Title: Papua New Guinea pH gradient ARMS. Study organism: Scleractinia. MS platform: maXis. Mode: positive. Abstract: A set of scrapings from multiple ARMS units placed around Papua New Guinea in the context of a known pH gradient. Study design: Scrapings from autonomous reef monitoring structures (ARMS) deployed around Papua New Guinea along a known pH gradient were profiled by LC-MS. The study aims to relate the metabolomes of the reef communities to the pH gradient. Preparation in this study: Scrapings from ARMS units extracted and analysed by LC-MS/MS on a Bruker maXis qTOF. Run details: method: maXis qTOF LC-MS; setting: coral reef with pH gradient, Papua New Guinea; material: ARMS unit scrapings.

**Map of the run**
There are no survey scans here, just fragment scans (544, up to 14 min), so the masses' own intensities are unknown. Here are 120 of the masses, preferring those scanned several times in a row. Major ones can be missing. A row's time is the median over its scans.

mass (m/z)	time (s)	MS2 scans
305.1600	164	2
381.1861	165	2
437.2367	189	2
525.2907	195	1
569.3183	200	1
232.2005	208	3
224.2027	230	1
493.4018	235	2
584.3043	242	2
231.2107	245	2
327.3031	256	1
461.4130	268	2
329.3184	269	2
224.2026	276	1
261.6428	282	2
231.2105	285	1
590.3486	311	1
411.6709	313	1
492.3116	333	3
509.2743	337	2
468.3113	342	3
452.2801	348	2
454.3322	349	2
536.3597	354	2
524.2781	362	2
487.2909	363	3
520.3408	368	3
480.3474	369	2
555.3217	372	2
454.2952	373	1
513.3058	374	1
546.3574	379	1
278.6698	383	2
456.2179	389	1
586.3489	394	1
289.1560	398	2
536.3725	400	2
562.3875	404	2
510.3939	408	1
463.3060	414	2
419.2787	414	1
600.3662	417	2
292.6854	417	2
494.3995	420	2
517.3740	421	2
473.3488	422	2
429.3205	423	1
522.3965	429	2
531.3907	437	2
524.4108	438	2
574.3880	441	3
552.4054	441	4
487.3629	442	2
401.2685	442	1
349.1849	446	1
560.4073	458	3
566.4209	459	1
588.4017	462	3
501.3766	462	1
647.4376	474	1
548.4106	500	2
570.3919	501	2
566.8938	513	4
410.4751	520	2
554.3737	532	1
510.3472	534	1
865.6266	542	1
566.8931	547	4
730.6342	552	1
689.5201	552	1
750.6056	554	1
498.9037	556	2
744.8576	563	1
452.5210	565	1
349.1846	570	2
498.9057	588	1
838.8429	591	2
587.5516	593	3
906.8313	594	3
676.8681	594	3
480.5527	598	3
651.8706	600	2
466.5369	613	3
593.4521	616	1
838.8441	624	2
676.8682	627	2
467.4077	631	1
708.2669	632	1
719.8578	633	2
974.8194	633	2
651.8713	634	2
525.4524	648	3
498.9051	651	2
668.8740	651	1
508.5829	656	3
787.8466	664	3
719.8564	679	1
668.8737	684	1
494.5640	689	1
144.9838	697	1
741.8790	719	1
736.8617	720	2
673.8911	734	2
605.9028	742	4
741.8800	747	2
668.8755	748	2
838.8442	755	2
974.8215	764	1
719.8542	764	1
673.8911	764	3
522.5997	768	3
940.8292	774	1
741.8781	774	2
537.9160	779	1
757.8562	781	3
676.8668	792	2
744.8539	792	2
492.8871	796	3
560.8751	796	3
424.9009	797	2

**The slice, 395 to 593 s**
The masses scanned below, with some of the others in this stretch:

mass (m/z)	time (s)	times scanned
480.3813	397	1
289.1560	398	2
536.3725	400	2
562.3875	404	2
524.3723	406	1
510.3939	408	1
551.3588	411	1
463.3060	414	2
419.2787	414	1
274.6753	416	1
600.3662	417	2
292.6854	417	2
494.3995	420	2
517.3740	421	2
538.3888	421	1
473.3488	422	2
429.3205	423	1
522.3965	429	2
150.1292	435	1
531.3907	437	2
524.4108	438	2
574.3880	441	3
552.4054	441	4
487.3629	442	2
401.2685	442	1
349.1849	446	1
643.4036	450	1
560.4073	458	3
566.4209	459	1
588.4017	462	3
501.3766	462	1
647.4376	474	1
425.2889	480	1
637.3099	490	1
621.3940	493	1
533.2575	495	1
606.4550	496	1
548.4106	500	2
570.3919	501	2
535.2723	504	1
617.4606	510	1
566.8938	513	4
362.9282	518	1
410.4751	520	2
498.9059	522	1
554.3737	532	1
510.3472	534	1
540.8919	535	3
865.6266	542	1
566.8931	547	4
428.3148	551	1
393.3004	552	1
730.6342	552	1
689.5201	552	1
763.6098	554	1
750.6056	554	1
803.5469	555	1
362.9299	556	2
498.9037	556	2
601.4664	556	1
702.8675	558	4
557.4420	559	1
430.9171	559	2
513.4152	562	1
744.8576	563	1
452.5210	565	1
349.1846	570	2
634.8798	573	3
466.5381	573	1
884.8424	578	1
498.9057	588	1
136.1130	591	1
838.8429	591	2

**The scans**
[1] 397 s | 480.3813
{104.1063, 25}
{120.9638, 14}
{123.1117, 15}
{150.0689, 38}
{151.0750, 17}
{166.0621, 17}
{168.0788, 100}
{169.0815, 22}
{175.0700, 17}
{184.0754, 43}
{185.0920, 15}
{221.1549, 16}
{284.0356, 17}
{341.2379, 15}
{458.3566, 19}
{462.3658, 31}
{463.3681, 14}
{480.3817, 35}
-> Ion formula probably C25H55NO5P+.

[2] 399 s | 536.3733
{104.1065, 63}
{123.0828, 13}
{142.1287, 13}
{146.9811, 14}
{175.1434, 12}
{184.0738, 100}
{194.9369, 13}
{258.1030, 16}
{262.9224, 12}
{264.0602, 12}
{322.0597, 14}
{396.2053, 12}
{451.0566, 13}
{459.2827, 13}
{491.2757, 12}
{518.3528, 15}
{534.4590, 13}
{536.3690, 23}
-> Likely the lipid LPC 19:1 (C27H54NO7P, [M+H]+).

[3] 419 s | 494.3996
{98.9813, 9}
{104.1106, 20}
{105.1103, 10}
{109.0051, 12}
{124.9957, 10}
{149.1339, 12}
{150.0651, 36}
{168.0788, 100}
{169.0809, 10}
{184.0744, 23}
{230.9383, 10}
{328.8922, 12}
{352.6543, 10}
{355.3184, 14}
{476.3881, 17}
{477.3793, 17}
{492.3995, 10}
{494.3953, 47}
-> Ion formula probably C26H57NO5P+. A better scan would help confirm this.

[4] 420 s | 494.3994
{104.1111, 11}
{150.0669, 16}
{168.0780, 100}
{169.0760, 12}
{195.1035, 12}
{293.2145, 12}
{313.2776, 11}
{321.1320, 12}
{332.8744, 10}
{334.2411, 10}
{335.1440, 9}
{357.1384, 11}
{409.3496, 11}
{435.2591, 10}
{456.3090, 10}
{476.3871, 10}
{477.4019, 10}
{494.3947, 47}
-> Ion formula probably C26H57NO5P+. A better scan would help confirm this.
Fragment ions:
- 494.3947: precursor
- 476.3871: C26H55NO4P+
- 168.0780: C5H15NO3P+

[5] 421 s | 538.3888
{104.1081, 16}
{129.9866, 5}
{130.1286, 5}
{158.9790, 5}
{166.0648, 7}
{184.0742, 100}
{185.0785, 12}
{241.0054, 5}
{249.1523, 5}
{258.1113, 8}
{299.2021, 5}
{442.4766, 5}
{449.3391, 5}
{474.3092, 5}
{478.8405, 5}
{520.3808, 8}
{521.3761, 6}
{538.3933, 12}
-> Tentatively the lipid LPC 19:0 (C27H56NO7P, [M+H]+).
Fragment ions:
- 520.3808: C27H55NO6P+
- 449.3391: C24H50O5P+
- 166.0648: C12H8N+
- 104.1081: C5H14NO+

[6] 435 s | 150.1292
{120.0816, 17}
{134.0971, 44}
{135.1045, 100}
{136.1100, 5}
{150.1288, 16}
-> Ion formula probably C10H16N+.
Fragment ions:
- 150.1288: precursor
- 134.0971: C9H12N+
- 120.0816: C8H10N+

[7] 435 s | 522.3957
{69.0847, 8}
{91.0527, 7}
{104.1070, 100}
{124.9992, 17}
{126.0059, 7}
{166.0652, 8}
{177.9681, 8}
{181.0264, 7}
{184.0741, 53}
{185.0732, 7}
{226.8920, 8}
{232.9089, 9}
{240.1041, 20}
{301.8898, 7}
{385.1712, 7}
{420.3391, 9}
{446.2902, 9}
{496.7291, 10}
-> Likely the lipid LPC O-19:1 (C27H56NO6P, [M+H]+).
Fragment ions:
- 124.9992: C2H6O4P+
- 104.1070: C5H14NO+
- 91.0527: C7H7+

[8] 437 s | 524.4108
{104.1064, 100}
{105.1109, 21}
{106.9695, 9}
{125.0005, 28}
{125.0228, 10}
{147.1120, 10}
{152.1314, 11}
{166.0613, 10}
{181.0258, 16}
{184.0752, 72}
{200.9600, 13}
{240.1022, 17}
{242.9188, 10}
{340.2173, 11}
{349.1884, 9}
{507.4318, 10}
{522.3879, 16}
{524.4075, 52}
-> Ion formula probably C27H59NO6P+.

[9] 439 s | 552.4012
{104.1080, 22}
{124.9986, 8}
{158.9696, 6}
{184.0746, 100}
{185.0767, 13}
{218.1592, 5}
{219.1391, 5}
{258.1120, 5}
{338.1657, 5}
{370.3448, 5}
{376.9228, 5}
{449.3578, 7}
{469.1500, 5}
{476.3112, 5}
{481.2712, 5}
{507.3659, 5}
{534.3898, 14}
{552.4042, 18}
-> Tentatively the lipid LPC 20:0 (C28H58NO7P, [M+H]+).
Fragment ions:
- 552.4042: precursor
- 534.3898: C28H57NO6P+
- 449.3578: C28H49O4+
- 370.3448: C26H44N+
- 219.1391: C14H19O2+
- 158.9696: CH4O7P+
- 124.9986: C2H6O4P+
- 104.1080: C5H14NO+

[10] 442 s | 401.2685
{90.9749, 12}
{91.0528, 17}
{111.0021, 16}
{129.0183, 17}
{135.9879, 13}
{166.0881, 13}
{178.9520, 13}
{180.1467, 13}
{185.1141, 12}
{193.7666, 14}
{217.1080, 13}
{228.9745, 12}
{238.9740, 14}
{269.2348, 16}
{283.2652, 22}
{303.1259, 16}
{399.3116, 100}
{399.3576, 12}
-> Ion formula probably C23H38NaO4+. This ion alone may not settle the call. Much of the strong signal is not assigned to this ion.

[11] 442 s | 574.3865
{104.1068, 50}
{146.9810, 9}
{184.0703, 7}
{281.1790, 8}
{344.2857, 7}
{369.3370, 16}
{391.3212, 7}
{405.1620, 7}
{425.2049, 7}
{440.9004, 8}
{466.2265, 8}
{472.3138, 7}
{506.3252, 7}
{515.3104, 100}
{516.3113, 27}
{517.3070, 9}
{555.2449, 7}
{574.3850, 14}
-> Comes out with scan 9, and the two masses fit one molecule, C28H58NO7P, as [M+H]+ there and [M+Na]+ here. Likely the lipid LPC 20:0 (C28H58NO7P, [M+Na]+).
Fragment ions:
- 574.3850: precursor
- 515.3104: C25H49NaO7P+
- 369.3370: C23H45O3+
- 146.9810: C2H5NaO4P+
- 104.1068: C5H14NO+

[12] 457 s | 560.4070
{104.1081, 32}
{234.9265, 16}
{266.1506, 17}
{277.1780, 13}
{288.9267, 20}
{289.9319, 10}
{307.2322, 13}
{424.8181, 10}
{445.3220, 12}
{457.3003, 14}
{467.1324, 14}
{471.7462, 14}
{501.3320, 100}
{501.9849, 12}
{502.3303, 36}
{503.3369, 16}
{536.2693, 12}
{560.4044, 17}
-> Likely the lipid LPC O-20:0 (C28H60NO6P, [M+Na]+). A better scan would help confirm this.
Fragment ions:
- 560.4044: precursor
- 502.3303: C24H50NNaO6P+
- 501.3320: C25H51NaO6P+
- 457.3003: C23H47NaO5P+
- 104.1081: C5H14NO+

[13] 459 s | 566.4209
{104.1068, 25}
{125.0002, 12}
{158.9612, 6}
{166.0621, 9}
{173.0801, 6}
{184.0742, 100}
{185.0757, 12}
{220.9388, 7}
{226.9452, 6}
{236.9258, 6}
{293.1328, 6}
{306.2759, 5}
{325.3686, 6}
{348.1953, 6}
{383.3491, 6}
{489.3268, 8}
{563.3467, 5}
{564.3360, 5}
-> Tentatively the lipid LPC 21:0 (C29H60NO7P, [M+H]+).
Fragment ions:
- 489.3268: C26H50O6P+
- 383.3491: C24H47O3+
- 306.2759: C20H36NO+
- 173.0801: C8H13O4+
- 166.0621: C5H13NO3P+
- 125.0002: C2H6O4P+
- 104.1068: C5H14NO+

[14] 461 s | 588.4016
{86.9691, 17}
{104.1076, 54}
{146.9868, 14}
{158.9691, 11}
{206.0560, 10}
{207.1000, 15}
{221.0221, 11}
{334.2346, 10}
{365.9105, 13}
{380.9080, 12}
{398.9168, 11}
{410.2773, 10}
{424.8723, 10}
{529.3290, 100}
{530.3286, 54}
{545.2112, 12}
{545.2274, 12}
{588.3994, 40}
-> Comes out with scan 13, and together they fit one molecule, C29H60NO7P, as [M+H]+ there and [M+Na]+ here. Likely the lipid LPC 21:0 (C29H60NO7P, [M+Na]+).
Fragment ions:
- 588.3994: precursor
- 529.3290: C26H51NaO7P+
- 410.2773: C21H42NNaO3P+
- 104.1076: C5H14NO+

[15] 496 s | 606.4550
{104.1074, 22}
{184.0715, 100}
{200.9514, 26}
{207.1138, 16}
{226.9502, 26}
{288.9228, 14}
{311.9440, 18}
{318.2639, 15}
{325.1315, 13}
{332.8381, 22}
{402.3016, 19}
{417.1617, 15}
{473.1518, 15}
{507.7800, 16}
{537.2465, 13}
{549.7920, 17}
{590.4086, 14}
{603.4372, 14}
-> Composition C32H65NO7P+; not identified further. A better scan would help confirm this. Much of the strong signal is not assigned to this ion.

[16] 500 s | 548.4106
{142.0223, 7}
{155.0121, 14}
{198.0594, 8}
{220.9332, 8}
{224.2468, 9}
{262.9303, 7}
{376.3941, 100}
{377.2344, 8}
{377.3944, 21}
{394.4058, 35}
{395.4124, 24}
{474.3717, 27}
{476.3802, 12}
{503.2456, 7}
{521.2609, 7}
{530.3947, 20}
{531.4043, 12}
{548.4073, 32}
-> Likely the lipid LPE O-24:2 (C29H58NO6P, [M+H]+). A better scan would help confirm this.
Fragment ions:
- 548.4073: precursor
- 530.3947: C29H57NO5P+
- 476.3802: C26H55NO4P+
- 474.3717: C26H53NO4P+
- 394.4058: C26H52NO+
- 376.3941: C26H50N+

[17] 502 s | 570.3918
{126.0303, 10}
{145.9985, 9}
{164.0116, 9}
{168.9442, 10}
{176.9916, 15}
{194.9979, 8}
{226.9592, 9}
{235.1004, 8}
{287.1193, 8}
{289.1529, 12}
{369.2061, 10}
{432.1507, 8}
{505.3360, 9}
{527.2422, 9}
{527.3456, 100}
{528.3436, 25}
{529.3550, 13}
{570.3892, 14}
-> Elutes with scan 16, and the two masses fit one molecule, C29H58NO6P, as [M+H]+ there and [M+Na]+ here. Likely the lipid LPE O-24:2 (C29H58NO6P, [M+Na]+). This ion alone may not settle the call.
Fragment ions:
- 570.3892: precursor
- 529.3550: C27H55NaO6P+
- 528.3436: C26H52NNaO6P+
- 527.3456: C27H53NaO6P+
- 176.9916: C3H7NaO5P+

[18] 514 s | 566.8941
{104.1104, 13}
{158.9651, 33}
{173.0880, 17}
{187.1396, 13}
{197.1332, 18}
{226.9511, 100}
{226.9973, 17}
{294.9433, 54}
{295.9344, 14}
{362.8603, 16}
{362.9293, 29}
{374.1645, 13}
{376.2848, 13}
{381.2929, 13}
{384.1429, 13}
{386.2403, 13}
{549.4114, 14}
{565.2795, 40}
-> Probably not a sample metabolite as such: salt cluster ion, C8O8F12Na5+. A better scan would help confirm this.

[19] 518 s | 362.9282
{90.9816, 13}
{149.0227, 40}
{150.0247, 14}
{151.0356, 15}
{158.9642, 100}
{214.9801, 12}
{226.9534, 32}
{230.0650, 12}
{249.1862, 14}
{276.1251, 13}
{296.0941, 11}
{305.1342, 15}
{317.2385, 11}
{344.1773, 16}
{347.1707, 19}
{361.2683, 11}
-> Reads as salt cluster ion. A better scan would help confirm this.

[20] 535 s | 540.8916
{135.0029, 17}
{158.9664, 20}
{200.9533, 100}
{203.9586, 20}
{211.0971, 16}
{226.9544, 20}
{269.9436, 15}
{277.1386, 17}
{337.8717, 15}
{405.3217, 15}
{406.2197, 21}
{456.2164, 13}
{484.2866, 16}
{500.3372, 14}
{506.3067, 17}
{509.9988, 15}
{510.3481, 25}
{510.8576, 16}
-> Reads as inorganic or metal-containing ion. A better scan would help confirm this.

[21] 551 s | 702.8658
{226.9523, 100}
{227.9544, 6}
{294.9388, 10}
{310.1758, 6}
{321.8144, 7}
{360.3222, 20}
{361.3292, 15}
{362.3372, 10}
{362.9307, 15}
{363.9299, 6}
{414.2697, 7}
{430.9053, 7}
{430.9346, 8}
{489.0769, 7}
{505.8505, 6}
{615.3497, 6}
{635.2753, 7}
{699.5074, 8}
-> Reads as salt cluster ion. A better scan would help confirm this.

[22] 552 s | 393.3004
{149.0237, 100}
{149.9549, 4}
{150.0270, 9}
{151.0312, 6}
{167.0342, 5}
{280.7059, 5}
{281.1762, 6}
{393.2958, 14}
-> C22H42NaO4+; most likely C22H42O4 as [M+Na]+. No structure assigned.

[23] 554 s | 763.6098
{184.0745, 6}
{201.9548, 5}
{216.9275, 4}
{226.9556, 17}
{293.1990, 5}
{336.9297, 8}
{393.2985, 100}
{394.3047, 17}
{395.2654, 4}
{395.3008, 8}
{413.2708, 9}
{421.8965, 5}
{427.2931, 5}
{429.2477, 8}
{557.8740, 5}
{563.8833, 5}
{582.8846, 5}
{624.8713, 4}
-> Elutes with scan 22, and the two masses fit one molecule, C22H42O4, as [M+Na]+ there and [2M+Na]+ here. So this ion is probably C44H84NaO8+.

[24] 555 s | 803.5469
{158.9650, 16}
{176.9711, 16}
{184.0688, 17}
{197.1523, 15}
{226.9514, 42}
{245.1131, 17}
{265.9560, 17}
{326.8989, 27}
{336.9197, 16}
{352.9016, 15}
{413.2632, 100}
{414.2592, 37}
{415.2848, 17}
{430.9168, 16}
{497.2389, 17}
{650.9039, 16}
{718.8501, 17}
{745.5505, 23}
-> Composition C48H76NaO8+; not identified further. A better scan would help confirm this. Much of the strong signal is not assigned to this ion.

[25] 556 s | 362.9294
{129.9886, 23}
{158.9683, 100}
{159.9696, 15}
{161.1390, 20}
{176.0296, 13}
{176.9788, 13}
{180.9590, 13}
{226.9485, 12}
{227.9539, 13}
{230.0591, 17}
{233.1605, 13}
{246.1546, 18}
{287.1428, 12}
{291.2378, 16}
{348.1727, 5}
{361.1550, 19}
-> Reads as salt cluster ion. A better scan would help confirm this.

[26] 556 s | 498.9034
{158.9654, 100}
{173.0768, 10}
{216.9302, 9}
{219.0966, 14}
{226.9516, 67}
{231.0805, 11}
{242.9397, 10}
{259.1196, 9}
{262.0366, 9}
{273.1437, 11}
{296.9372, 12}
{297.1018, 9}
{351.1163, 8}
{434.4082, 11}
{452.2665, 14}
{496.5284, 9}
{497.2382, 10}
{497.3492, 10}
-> Reads as salt cluster ion. A better scan would help confirm this.

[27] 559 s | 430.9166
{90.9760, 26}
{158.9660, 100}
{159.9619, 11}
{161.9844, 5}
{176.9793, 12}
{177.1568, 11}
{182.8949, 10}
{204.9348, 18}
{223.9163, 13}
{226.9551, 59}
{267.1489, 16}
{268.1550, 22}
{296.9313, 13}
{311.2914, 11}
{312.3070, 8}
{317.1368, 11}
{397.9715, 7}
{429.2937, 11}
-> Reads as salt cluster ion. A better scan would help confirm this.

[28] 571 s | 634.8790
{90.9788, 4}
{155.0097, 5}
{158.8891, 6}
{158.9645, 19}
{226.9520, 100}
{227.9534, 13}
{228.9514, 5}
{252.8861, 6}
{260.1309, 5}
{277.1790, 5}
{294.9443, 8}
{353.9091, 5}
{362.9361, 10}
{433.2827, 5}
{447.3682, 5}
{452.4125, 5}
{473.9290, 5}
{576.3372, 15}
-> Reads as salt cluster ion. A better scan would help confirm this.

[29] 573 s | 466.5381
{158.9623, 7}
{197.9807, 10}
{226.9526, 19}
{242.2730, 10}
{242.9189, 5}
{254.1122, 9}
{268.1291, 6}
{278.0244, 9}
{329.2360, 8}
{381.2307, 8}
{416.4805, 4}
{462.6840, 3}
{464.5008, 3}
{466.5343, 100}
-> Ion formula probably C32H68N+. A better scan would help confirm this.

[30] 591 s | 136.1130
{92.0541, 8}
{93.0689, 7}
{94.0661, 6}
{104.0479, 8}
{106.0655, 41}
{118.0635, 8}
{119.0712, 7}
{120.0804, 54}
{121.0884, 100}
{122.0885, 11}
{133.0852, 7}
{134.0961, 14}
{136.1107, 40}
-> Composition C9H14N+; not identified further.
Fragment ions:
- 136.1107: precursor
- 120.0804: C8H10N+
- 106.0655: C7H8N+
- 94.0661: C6H8N+
- 93.0689: C7H9+

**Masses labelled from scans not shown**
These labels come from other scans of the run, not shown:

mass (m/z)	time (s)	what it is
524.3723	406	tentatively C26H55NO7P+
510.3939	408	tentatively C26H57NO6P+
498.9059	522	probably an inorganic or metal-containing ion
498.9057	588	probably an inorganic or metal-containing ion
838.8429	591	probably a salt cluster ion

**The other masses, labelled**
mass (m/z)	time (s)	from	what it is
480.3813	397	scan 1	tentatively C25H55NO5P+
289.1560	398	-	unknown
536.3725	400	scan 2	likely LPC 19:1, C27H54NO7P [M+H]+
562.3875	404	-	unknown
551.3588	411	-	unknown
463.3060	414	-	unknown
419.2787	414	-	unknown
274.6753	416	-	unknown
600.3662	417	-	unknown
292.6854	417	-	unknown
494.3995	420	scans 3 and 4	tentatively C26H57NO5P+
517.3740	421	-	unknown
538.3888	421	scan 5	tentatively LPC 19:0, C27H56NO7P [M+H]+
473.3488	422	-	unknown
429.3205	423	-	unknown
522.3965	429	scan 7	likely LPC O-19:1, C27H56NO6P [M+H]+
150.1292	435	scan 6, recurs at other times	tentatively C10H16N+ (perhaps background, or a peak's tail)
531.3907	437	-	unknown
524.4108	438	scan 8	tentatively C27H59NO6P+
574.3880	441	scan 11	likely LPC 20:0, C28H58NO7P [M+Na]+
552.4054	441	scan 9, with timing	probably [M+H]+ of the molecule that gives 574.3880 (likely LPC 20:0)
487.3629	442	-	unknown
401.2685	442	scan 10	tentatively C23H38NaO4+ (the spectrum may be mixed)
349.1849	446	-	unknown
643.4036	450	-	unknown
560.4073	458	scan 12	likely LPC O-20:0, C28H60NO6P [M+Na]+
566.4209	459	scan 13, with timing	probably [M+H]+ of the molecule that gives 588.4017 (likely LPC 21:0)
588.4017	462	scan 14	likely LPC 21:0, C29H60NO7P [M+Na]+
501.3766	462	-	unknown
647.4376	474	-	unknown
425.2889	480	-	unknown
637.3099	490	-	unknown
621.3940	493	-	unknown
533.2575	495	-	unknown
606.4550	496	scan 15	probably C32H65NO7P+ (the spectrum may be mixed)
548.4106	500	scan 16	likely LPE O-24:2, C29H58NO6P [M+H]+
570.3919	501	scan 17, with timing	probably [M+Na]+ of the molecule that gives 548.4106 (likely LPE O-24:2)
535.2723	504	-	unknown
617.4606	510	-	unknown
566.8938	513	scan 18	probably a salt cluster ion
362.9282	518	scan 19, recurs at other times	probably a salt cluster ion (perhaps background, or a peak's tail)
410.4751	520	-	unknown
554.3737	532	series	probably a PEG-type polymer or detergent, one of a series with steps of C2H4O
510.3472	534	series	probably a PEG-type polymer or detergent, one of a series with steps of C2H4O
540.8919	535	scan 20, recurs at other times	probably an inorganic or metal-containing ion (perhaps background, or a peak's tail)
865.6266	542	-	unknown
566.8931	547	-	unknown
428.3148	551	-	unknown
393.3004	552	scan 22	probably C22H42O4 [M+Na]+
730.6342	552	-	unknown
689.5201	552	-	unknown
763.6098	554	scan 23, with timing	probably [2M+Na]+ of the molecule that gives 393.3004 (C22H42O4)
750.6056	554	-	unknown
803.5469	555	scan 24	probably C48H76NaO8+ (the spectrum may be mixed)
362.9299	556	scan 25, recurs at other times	probably a salt cluster ion (perhaps background, or a peak's tail)
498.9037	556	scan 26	probably a salt cluster ion
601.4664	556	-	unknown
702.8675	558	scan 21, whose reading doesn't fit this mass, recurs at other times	unknown (perhaps background, or a peak's tail)
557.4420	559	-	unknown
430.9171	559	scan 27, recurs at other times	probably a salt cluster ion (perhaps background, or a peak's tail)
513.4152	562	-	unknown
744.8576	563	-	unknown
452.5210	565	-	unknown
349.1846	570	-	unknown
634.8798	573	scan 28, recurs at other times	probably a salt cluster ion (perhaps background, or a peak's tail)
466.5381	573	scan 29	tentatively C32H68N+
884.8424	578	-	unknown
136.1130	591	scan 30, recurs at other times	C9H14N+ (perhaps background, or a peak's tail)

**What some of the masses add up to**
- At 441 s, 2 masses probably come from one molecule, likely LPC 20:0 (C28H58NO7P): 574.3880 [M+Na]+ and 552.4054 [M+H]+.
- At 462 s, 2 masses probably come from one molecule, likely LPC 21:0 (C29H60NO7P): 588.4017 [M+Na]+ and 566.4209 [M+H]+.
- At 500 s, 2 masses probably come from one molecule, likely LPE O-24:2 (C29H58NO6P): 548.4106 [M+H]+ and 570.3919 [M+Na]+.
- At 552 s, 2 masses probably come from one molecule, C22H42O4: 393.3004 [M+Na]+ and 763.6098 [2M+Na]+.